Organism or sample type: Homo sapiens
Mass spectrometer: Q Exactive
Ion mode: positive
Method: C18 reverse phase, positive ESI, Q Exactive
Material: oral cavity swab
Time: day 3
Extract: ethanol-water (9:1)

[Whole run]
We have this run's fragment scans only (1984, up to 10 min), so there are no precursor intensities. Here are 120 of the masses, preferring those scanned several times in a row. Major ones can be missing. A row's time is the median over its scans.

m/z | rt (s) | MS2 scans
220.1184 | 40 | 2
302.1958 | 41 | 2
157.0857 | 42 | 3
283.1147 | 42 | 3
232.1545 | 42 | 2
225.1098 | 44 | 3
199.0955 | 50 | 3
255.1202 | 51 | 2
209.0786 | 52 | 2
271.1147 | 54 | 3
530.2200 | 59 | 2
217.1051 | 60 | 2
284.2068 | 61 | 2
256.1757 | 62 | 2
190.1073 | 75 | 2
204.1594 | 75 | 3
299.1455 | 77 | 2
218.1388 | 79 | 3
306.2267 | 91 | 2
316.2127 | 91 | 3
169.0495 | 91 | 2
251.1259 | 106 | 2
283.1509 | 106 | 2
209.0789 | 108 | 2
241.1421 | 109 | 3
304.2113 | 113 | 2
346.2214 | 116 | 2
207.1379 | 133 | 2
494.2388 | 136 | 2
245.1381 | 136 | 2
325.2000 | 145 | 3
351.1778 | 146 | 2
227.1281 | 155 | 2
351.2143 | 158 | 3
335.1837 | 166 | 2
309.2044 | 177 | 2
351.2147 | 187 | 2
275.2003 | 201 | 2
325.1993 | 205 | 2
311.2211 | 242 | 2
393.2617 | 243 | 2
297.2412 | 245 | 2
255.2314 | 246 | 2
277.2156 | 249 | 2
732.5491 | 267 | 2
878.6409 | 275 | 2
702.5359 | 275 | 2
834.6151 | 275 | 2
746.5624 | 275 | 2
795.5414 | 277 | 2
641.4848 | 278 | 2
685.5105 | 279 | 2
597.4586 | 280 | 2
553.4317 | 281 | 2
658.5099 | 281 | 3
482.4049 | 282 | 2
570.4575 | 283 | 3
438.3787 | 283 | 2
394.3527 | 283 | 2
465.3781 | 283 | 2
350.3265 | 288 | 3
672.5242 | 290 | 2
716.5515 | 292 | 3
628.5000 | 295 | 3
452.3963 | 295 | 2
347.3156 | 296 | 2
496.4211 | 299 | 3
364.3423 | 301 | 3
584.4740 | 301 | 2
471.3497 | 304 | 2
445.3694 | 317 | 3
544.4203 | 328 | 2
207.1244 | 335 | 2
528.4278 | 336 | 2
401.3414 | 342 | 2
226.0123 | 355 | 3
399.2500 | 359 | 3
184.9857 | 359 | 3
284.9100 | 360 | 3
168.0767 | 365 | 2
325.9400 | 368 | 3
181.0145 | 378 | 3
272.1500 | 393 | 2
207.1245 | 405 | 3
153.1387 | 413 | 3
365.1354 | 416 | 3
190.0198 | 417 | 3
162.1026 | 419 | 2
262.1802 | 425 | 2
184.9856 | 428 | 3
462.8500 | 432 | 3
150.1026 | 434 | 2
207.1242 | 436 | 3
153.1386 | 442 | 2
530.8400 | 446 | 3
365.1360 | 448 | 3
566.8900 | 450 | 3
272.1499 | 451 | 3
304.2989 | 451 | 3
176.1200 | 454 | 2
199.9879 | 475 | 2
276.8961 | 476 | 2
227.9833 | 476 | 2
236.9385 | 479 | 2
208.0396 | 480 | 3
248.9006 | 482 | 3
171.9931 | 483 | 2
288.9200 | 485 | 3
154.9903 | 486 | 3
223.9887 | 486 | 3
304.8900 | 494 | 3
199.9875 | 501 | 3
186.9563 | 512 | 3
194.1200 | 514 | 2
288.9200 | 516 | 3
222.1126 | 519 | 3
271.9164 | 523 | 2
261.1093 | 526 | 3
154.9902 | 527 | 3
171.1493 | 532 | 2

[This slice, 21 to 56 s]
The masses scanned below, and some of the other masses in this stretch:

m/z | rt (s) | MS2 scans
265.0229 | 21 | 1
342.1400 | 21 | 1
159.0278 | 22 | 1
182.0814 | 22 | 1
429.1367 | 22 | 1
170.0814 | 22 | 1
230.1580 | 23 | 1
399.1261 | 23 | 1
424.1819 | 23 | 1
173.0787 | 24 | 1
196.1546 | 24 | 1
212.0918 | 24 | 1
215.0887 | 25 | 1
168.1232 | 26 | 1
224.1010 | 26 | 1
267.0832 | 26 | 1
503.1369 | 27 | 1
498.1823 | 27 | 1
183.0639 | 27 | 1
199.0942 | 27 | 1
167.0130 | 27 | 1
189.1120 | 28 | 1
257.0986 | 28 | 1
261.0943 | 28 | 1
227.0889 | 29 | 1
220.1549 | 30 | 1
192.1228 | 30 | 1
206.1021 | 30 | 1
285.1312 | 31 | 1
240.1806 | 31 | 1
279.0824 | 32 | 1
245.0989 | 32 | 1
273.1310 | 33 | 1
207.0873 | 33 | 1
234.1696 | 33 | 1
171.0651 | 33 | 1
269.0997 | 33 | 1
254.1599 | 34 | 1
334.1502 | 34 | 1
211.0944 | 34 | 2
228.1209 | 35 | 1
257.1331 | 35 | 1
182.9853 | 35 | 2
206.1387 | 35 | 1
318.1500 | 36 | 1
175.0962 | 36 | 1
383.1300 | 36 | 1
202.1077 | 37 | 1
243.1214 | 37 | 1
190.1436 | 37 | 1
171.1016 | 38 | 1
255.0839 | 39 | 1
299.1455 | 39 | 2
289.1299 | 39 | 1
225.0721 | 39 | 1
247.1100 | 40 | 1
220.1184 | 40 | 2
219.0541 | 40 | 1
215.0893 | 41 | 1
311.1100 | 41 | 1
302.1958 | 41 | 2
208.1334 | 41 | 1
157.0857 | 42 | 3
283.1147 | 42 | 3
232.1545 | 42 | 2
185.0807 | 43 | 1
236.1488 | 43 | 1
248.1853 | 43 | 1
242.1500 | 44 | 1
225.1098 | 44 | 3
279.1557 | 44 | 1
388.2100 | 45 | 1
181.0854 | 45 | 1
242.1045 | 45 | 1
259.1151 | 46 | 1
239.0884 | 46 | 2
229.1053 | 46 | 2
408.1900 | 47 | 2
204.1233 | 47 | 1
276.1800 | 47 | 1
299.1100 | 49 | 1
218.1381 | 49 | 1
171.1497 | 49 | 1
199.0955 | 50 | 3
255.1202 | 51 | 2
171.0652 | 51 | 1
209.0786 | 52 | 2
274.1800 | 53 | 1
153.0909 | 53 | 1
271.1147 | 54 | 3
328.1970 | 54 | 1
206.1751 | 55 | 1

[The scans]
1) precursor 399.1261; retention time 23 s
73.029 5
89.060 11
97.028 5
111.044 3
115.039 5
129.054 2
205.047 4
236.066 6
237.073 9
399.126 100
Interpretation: Likely formula C16H24O10 ([M+Na]+, ion C16H24NaO10+). (p = 0.95).
Annotated peaks: 73.029: C3H5O2+; 89.060: C4H9O2+; 97.028: C5H5O2+; 111.044: C6H7O2+; 115.039: C5H7O3+; 129.054: C6H9O3+; 205.047: C9H10NaO4+ (C7H14O6 lost); 237.073: C10H14NaO5+ (C6H10O5 lost); 399.126: C16H24NaO10+ (precursor)

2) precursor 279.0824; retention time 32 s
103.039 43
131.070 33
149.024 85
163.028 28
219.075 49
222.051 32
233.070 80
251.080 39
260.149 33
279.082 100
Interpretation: Ion formula probably C12H16NaO6+. This scan alone may not settle the call. (p = 0.85).
Ranked candidates for C12H16O6 [M+Na]+: phenylglucoside, OCC1OC(Oc2ccccc2)C(O)C(O)C1O, p=18%; 2-(hydroxymethyl)-5-(4-methoxyphenoxy)oxolane-3,4-diol, COc1ccc(OC2OC(CO)C(O)C2O)cc1, p=4%; 2-(hydroxymethyl)-5-(2-methoxyphenoxy)oxolane-3,4-diol, COc1ccccc1OC1OC(CO)C(O)C1O, p=3%; other, p=75%
Annotated peaks: 103.039: C4H7O3+ (C8H9NaO3 lost); 131.070: C6H11O3+ (C6H5NaO3 lost); 149.024: C8H5O3+; 279.082: C12H16NaO6+ (precursor)

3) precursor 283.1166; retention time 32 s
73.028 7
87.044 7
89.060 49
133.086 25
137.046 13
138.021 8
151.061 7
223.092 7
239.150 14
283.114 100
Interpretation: Low-mass fragments fit 89.060 C4H9O2+, 87.044 C4H7O2+, 73.028 C3H5O2+. No formula scored well. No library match.

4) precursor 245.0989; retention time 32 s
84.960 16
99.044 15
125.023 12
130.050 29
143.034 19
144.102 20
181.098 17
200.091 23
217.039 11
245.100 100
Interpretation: Ion formula probably C9H18NaO6+. This scan alone may not settle the call.

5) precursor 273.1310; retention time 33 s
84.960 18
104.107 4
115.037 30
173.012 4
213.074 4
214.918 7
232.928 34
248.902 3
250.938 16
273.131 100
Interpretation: Ion formula C11H22NaO6+; adduct and structure open. This scan alone may not settle the call.

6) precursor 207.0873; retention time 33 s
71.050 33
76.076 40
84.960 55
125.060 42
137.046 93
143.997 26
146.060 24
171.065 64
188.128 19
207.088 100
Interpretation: Likely formula C9H10N4O2 ([M+H]+, ion C9H11N4O2+). (p = 0.94).
Annotated peaks: 71.050: C4H7O+ (C5H4N4O lost); 125.060: C7H9O2+ (C2H2N4 lost); 137.046: C5H5N4O+ (C4H6O lost); 171.065: C9H7N4+ (2 H2O lost); 207.088: C9H11N4O2+ (precursor)

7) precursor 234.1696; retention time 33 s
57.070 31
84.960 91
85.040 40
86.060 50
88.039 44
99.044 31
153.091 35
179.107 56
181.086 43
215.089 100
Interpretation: Ion formula probably C11H24NO4+. This scan alone may not settle the call.

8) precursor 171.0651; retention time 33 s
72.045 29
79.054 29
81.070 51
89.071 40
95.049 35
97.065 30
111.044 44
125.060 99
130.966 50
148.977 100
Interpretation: Comes out with scan 6, and together they fit one molecule, C9H10N4O2, as [M+H]+ there and [M+H-2H2O]+ here. From this scan alone: Likely formula C8H10O4 ([M+H]+, ion C8H11O4+). (p = 0.87).
Annotated peaks: 79.054: C6H7+ (C2H4O4 lost); 81.070: C6H9+ (C2H2O4 lost); 95.049: C6H7O+ (C2H4O3 lost); 97.065: C6H9O+ (C2H2O3 lost); 111.044: C6H7O2+ (C2H4O2 lost); 125.060: C7H9O2+ (CH2O2 lost)

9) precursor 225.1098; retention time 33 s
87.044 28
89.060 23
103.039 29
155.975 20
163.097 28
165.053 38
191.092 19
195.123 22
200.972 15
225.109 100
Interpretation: Likely formula C10H18O4 ([M+Na]+, ion C10H18NaO4+). (p = 0.79).
Annotated peaks: 87.044: C4H7O2+ (C6H11NaO2 lost); 89.060: C4H9O2+ (C6H9NaO2 lost); 103.039: C4H7O3+ (C6H11NaO lost); 163.097: C7H15O4+ (C3H3Na lost); 165.053: C7H10NaO3+ (C3H8O lost); 225.109: C10H18NaO4+ (precursor)

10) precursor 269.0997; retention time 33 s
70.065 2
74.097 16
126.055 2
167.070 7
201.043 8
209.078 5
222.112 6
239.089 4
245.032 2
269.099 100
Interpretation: Mass differences fit CH2O to 239.089, C2H4O2 to 209.078. Low-mass fragments fit 74.097 C4H12N+, 70.065 C4H8N+. No formula scored well. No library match.

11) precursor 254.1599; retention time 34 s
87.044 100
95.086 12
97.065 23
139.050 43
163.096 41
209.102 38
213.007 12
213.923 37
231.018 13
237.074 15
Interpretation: Likely formula C10H20O6 ([M+NH4]+, ion C10H24NO6+). (p = 0.80).
Annotated peaks: 87.044: C4H7O2+; 95.086: C7H11+; 97.065: C6H9O+; 163.096: C7H15O4+ (C3H9NO2 lost); 209.102: C8H17O6+ (C2H7N lost)

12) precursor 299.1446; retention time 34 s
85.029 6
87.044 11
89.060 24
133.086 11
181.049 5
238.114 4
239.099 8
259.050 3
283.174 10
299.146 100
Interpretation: Ion formula probably C13H24NaO6+. This scan alone may not settle the call. (p = 0.81).
Annotated peaks: 85.029: C4H5O2+; 87.044: C4H7O2+; 89.060: C4H9O2+; 133.086: C6H13O3+ (C7H11NaO3 lost); 299.146: C13H24NaO6+ (precursor)

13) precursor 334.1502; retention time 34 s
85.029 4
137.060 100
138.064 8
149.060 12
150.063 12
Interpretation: [M+NH4]+ of C14H20O8; probably 2-Hydroxy-4-(2-hydroxyethyl)phenyl-beta-D-glucopyranoside, OCCc1ccc(OC2OC(CO)C(O)C(O)C2O)c(O)c1 or a near isomer. (p = 0.79). Class: Organooxygen compounds.
Annotated peaks: 85.029: C4H5O2+; 137.060: C8H9O2+ (C6H15NO6 lost); 149.060: C9H9O2+

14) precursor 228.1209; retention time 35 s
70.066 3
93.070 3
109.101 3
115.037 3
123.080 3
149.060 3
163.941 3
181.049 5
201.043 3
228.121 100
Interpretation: Ion formula probably C9H19NNaO4+. This scan alone may not settle the call.

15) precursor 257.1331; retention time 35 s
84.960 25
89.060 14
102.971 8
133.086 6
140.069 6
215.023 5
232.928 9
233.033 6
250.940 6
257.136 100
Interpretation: Low-mass fragments fit 89.060 C4H9O2+. No formula scored well. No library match.

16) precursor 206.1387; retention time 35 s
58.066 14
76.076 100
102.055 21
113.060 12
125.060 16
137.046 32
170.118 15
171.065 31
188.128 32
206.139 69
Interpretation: [M+H]+ of C9H19NO4; probably Dexpanthenol, CC(C)(CO)C(O)C(=O)NCCCO or a near isomer. (p = 0.76).
Ranked candidates for C9H19NO4 [M+H]+: Dexpanthenol, CC(C)(CO)C(O)C(=O)NCCCO, p=49%; 2,4-dihydroxy-N-(3-hydroxypropyl)-2,3-dimethylbutanamide, CC(CO)C(C)(O)C(=O)NCCCO, p=4%; CC(C)(CO)C(O)C(=O)OCCCN (in silico), p=3%; other, p=44%
Annotated peaks: 58.066: C3H8N+ (C6H12O4 lost); 76.076: C3H10NO+ (C6H10O3 lost); 102.055: C4H8NO2+ (C5H12O2 lost); 113.060: C6H9O2+; 125.060: C7H9O2+; 170.118: C9H16NO2+ (2 H2O lost); 188.128: C9H18NO3+ (H2O lost); 206.139: C9H20NO4+ (precursor)

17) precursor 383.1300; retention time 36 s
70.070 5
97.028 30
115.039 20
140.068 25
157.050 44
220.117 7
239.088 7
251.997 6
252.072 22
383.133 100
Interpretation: Ion formula probably C16H24NaO9+. This scan alone may not settle the call. (p = 0.72).
Annotated peaks: 97.028: C5H5O2+; 115.039: C5H7O3+; 157.050: C7H9O4+; 239.088: C10H16NaO5+ (C6H8O4 lost); 383.133: C16H24NaO9+ (precursor)

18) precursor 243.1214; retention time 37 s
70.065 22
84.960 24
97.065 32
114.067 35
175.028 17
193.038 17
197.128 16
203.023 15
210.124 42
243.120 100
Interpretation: Mass differences fit C6H10O4 to 97.065. Low-mass fragments fit 70.065 C4H8N+. No formula scored well. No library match.

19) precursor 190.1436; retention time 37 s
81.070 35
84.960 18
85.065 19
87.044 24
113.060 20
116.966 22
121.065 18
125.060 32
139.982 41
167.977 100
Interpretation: Likely formula C9H16O3 ([M+NH4]+, ion C9H20NO3+). Much of the strong signal is not assigned to this ion.

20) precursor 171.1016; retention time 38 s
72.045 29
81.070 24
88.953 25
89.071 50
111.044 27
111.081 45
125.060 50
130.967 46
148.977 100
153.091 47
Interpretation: Likely formula C9H14O3 ([M+H]+, ion C9H15O3+).

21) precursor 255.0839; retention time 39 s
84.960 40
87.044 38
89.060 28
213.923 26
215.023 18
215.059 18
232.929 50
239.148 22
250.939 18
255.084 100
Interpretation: Ion formula C10H16NaO6+; adduct and structure open. This scan alone may not settle the call. Much of the strong signal is not assigned to this ion.

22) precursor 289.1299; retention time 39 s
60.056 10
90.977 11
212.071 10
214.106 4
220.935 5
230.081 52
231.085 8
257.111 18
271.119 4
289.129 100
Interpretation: Ion formula probably C14H17N4O3+. (p = 0.63).
Annotated peaks: 212.071: C13H10NO2+ (CH7N3O lost); 230.081: C13H12NO3+ (CH5N3 lost); 271.119: C14H15N4O2+ (H2O lost); 289.129: C14H17N4O3+ (precursor)

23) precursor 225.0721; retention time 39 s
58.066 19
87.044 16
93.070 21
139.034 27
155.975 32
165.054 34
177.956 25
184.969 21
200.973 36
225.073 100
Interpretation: Ion formula probably C9H14NaO5+. This scan alone may not settle the call.

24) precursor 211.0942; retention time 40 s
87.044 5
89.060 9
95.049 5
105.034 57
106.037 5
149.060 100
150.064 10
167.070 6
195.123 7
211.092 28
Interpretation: Ion formula C9H16NaO4+; adduct and structure open. Another ion of the same compound would help confirm this.

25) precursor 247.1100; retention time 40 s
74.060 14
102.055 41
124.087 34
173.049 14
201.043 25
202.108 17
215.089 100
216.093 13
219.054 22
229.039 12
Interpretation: Low-mass fragments fit 102.055 C4H8NO2+, 74.060 C3H8NO+. No formula scored well. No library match.

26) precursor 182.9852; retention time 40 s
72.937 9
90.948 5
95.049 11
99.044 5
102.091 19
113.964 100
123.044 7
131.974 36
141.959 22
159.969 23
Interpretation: Likely inorganic or metal-containing ion. (p = 0.80)

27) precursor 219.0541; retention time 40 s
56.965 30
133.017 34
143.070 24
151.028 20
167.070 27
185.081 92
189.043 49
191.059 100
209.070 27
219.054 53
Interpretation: Reads as calcium adduct ion (CaC7H15O5+). This scan alone may not settle the call. (p = 0.95)

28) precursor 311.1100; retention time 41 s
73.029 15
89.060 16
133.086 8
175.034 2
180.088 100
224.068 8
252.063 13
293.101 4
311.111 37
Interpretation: Low-mass fragments fit 89.060 C4H9O2+, 73.029 C3H5O2+. Formula candidates: C9H20N4O6P+, score 0.12. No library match.

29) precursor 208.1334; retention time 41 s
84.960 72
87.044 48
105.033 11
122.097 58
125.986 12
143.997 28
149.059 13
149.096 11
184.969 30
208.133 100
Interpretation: Ion formula probably C12H18NO2+.

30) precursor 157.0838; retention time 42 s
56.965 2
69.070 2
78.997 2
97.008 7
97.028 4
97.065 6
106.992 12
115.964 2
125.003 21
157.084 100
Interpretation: Ion formula probably C6H14NaO3+.

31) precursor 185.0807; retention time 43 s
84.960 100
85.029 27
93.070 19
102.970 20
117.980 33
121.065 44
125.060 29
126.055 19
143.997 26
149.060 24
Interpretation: Likely formula C9H12O4 ([M+H]+, ion C9H13O4+). Much of the strong signal is not assigned to this ion.

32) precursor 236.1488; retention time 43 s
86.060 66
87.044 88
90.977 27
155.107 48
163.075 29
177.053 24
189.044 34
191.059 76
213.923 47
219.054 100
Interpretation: Ion formula probably C10H22NO5+. Much of the strong signal is not assigned to this ion.

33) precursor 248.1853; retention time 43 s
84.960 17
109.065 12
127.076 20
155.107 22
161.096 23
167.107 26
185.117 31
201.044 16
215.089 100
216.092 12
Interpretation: Ion formula probably C12H26NO4+. This scan alone may not settle the call. Much of the strong signal is not assigned to this ion.

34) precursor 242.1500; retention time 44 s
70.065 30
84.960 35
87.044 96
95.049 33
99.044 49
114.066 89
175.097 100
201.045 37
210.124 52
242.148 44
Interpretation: Mass differences fit CH4O to 210.124. Low-mass fragments fit 87.044 C4H7O2+, 70.065 C4H8N+. No formula scored well. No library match.

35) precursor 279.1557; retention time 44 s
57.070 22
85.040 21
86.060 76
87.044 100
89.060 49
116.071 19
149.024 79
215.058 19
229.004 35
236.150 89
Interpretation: Mass differences fit HNCO to 236.150. Low-mass fragments fit 116.071 C5H10NO2+, 89.060 C4H9O2+, 87.044 C4H7O2+, 86.060 C4H8NO+, 85.040 C3H5N2O+, 57.070 C4H9+. No formula scored well. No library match.

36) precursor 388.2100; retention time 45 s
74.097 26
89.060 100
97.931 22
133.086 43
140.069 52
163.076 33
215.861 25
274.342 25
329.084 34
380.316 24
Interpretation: Ion formula probably C22H30NO5+. This scan alone may not settle the call. Much of the strong signal is not assigned to this ion.

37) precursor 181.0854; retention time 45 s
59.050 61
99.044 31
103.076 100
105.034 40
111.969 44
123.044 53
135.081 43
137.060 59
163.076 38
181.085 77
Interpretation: Ion formula C10H13O3+; adduct and structure open. This scan alone may not settle the call. (p = 0.97).
Annotated peaks: 59.050: C3H7O+ (C7H6O2 lost); 99.044: C5H7O2+ (C5H6O lost); 105.034: C7H5O+ (C3H8O2 lost); 123.044: C7H7O2+ (C3H6O lost); 135.081: C9H11O+ (CH2O2 lost); 137.060: C8H9O2+ (C2H4O lost); 163.076: C10H11O2+ (H2O lost); 181.085: C10H13O3+ (precursor)

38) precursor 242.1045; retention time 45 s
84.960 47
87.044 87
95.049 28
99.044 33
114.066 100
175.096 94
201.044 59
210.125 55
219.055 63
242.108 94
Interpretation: Ion formula probably C11H16NO5+. This scan alone may not settle the call. (p = 0.73).
Annotated peaks: 87.044: C4H7O2+ (C7H9NO3 lost); 95.049: C6H7O+ (C5H9NO4 lost); 99.044: C5H7O2+ (C6H9NO3 lost); 175.096: C8H15O4+ (C3HNO lost)

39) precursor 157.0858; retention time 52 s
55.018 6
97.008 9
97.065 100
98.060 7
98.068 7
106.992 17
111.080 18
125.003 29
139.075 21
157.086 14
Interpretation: Likely formula C8H12O3 ([M+H]+, ion C8H13O3+). (p = 0.87).
Ranked candidates for C8H12O3 [M+H]+: 6-(2-oxopropyl)oxan-2-one, CC(=O)CC1CCCC(=O)O1, p=14%; 5-butanoyloxolan-2-one, CCCC(=O)C1CCC(=O)O1, p=8%; 3-(3-oxobutyl)oxolan-2-one, CC(=O)CCC1CCOC1=O, p=4%; other, p=74%
Annotated peaks: 55.018: C3H3O+ (C5H10O2 lost); 97.065: C6H9O+ (C2H4O2 lost); 111.080: C7H11O+ (CH2O2 lost); 139.075: C8H11O2+ (H2O lost); 157.086: C8H13O3+ (precursor)

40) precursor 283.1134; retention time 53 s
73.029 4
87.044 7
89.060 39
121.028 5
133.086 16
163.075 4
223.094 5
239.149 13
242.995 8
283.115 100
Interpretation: Ion formula probably C12H20NaO6+. (p = 0.52).
Annotated peaks: 73.029: C3H5O2+; 87.044: C4H7O2+ (C8H13NaO4 lost); 89.060: C4H9O2+ (C8H11NaO4 lost); 121.028: C7H5O2+; 133.086: C6H13O3+ (C6H7NaO3 lost); 163.075: C10H11O2+; 223.094: C10H16NaO4+ (C2H4O2 lost); 283.115: C12H20NaO6+ (precursor)

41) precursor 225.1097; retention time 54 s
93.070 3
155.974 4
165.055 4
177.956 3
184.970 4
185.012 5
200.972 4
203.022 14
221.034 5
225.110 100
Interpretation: Likely formula C10H18O4 ([M+Na]+, ion C10H18NaO4+).

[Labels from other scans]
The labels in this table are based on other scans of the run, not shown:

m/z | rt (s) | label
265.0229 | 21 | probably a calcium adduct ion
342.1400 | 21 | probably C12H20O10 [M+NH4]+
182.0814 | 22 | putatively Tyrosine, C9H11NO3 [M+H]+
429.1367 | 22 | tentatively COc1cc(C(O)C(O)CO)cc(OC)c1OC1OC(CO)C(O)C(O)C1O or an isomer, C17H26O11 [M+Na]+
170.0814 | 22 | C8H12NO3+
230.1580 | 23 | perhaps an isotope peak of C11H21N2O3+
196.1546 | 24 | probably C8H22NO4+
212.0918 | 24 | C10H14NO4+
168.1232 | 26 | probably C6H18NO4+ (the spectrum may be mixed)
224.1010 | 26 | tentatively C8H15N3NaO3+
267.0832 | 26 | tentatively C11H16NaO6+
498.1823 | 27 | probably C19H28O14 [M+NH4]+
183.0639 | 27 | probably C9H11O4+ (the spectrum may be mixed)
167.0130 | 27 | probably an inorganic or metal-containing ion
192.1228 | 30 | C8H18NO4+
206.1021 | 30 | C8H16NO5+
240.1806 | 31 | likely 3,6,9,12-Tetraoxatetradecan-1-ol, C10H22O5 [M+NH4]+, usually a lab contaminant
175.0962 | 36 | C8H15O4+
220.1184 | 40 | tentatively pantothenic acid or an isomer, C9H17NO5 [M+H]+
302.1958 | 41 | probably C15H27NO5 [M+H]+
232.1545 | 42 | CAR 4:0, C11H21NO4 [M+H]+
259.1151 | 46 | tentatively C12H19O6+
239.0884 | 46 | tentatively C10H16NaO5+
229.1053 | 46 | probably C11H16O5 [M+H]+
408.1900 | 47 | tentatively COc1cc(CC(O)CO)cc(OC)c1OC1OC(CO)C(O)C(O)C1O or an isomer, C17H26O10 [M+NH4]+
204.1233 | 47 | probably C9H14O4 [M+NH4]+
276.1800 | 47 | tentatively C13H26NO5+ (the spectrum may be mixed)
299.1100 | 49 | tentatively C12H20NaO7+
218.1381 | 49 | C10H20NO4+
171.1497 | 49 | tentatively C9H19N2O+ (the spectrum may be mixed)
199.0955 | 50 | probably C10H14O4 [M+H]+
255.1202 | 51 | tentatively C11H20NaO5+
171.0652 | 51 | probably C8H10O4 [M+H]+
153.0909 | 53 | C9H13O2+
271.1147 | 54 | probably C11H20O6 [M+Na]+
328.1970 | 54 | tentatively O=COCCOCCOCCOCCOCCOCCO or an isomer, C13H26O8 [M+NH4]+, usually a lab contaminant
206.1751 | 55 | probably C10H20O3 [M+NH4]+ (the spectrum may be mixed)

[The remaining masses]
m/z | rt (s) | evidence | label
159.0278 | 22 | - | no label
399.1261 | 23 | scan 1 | probably C16H24O10 [M+Na]+
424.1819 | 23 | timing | probably [M+NH4]+ of the molecule that gives 429.1367 (C17H26O11)
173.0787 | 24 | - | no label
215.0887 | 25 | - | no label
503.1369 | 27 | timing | probably [M+Na]+ of the molecule that gives 498.1823 (C19H28O14)
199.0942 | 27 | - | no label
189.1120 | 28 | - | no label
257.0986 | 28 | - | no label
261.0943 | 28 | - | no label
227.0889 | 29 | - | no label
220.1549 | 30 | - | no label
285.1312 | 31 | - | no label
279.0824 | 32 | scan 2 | tentatively C12H16NaO6+
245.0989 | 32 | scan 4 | tentatively C9H18NaO6+
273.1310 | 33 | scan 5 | probably C11H22NaO6+
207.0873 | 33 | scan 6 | probably C9H10N4O2 [M+H]+
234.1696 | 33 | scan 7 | tentatively C11H24NO4+
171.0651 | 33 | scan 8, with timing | probably C8H10O4 [M+H]+, though it may just be [M+H-2H2O]+ of the molecule that gives 207.0873 (C9H10N4O2)
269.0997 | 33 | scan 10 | no label
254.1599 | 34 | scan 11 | probably C10H20O6 [M+NH4]+
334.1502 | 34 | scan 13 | likely 2-Hydroxy-4-(2-hydroxyethyl)phenyl-beta-D-glucopyranoside or an isomer, C14H20O8 [M+NH4]+
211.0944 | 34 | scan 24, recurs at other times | probably C9H16NaO4+ (perhaps background, or a peak's tail)
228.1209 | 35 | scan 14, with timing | probably [M+Na]+ of the molecule that gives 206.1387 (likely Dexpanthenol or an isomer)
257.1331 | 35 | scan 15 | no label
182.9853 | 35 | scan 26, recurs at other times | probably an inorganic or metal-containing ion (perhaps background, or a peak's tail)
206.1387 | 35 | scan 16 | likely Dexpanthenol or an isomer, C9H19NO4 [M+H]+
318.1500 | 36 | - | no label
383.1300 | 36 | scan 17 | tentatively C16H24NaO9+
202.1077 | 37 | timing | probably [M+H-H2O]+ of the molecule that gives 220.1184 (tentatively pantothenic acid or an isomer)
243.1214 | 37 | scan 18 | no label
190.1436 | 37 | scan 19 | probably C9H16O3 [M+NH4]+ (the spectrum may be mixed)
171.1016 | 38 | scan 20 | probably C9H14O3 [M+H]+
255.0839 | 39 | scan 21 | probably C10H16NaO6+ (the spectrum may be mixed)
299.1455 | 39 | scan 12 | tentatively C13H24NaO6+
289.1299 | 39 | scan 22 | tentatively C14H17N4O3+
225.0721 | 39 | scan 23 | tentatively C9H14NaO5+
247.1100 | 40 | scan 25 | no label
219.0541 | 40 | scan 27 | probably a calcium adduct ion
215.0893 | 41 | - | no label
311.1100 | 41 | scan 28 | no label
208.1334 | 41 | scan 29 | tentatively C12H18NO2+
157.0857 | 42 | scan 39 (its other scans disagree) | probably C8H12O3 [M+H]+
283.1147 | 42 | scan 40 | tentatively C12H20NaO6+
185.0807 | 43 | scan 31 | probably C9H12O4 [M+H]+ (the spectrum may be mixed)
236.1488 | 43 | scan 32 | tentatively C10H22NO5+ (the spectrum may be mixed)
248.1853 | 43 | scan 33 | tentatively C12H26NO4+ (the spectrum may be mixed)
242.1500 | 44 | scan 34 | no label
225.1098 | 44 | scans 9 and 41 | probably C10H18O4 [M+Na]+
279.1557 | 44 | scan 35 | no label
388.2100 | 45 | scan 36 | tentatively C22H30NO5+ (the spectrum may be mixed)
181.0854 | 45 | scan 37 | probably C10H13O3+
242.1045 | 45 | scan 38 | tentatively C11H16NO5+
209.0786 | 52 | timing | probably [M+Na]+ of the molecule that gives 204.1233 (C9H14O4)
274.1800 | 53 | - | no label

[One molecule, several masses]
- At 22 s, 2 masses probably come from one molecule, tentatively COc1cc(C(O)C(O)CO)cc(OC)c1OC1OC(CO)C(O)C(O)C1O or an isomer (C17H26O11): 429.1367 [M+Na]+ and 424.1819 [M+NH4]+.
- At 27 s, 2 masses probably come from one molecule, C19H28O14: 498.1823 [M+NH4]+ and 503.1369 [M+Na]+.
- At 35 s, 2 masses probably come from one molecule, likely Dexpanthenol or an isomer (C9H19NO4): 206.1387 [M+H]+ and 228.1209 [M+Na]+.
- At 40 s, 2 masses probably come from one molecule, tentatively pantothenic acid or an isomer (C9H17NO5): 220.1184 [M+H]+ and 202.1077 [M+H-H2O]+.
- At 47 s, 2 masses probably come from one molecule, C9H14O4: 204.1233 [M+NH4]+ and 209.0786 [M+Na]+.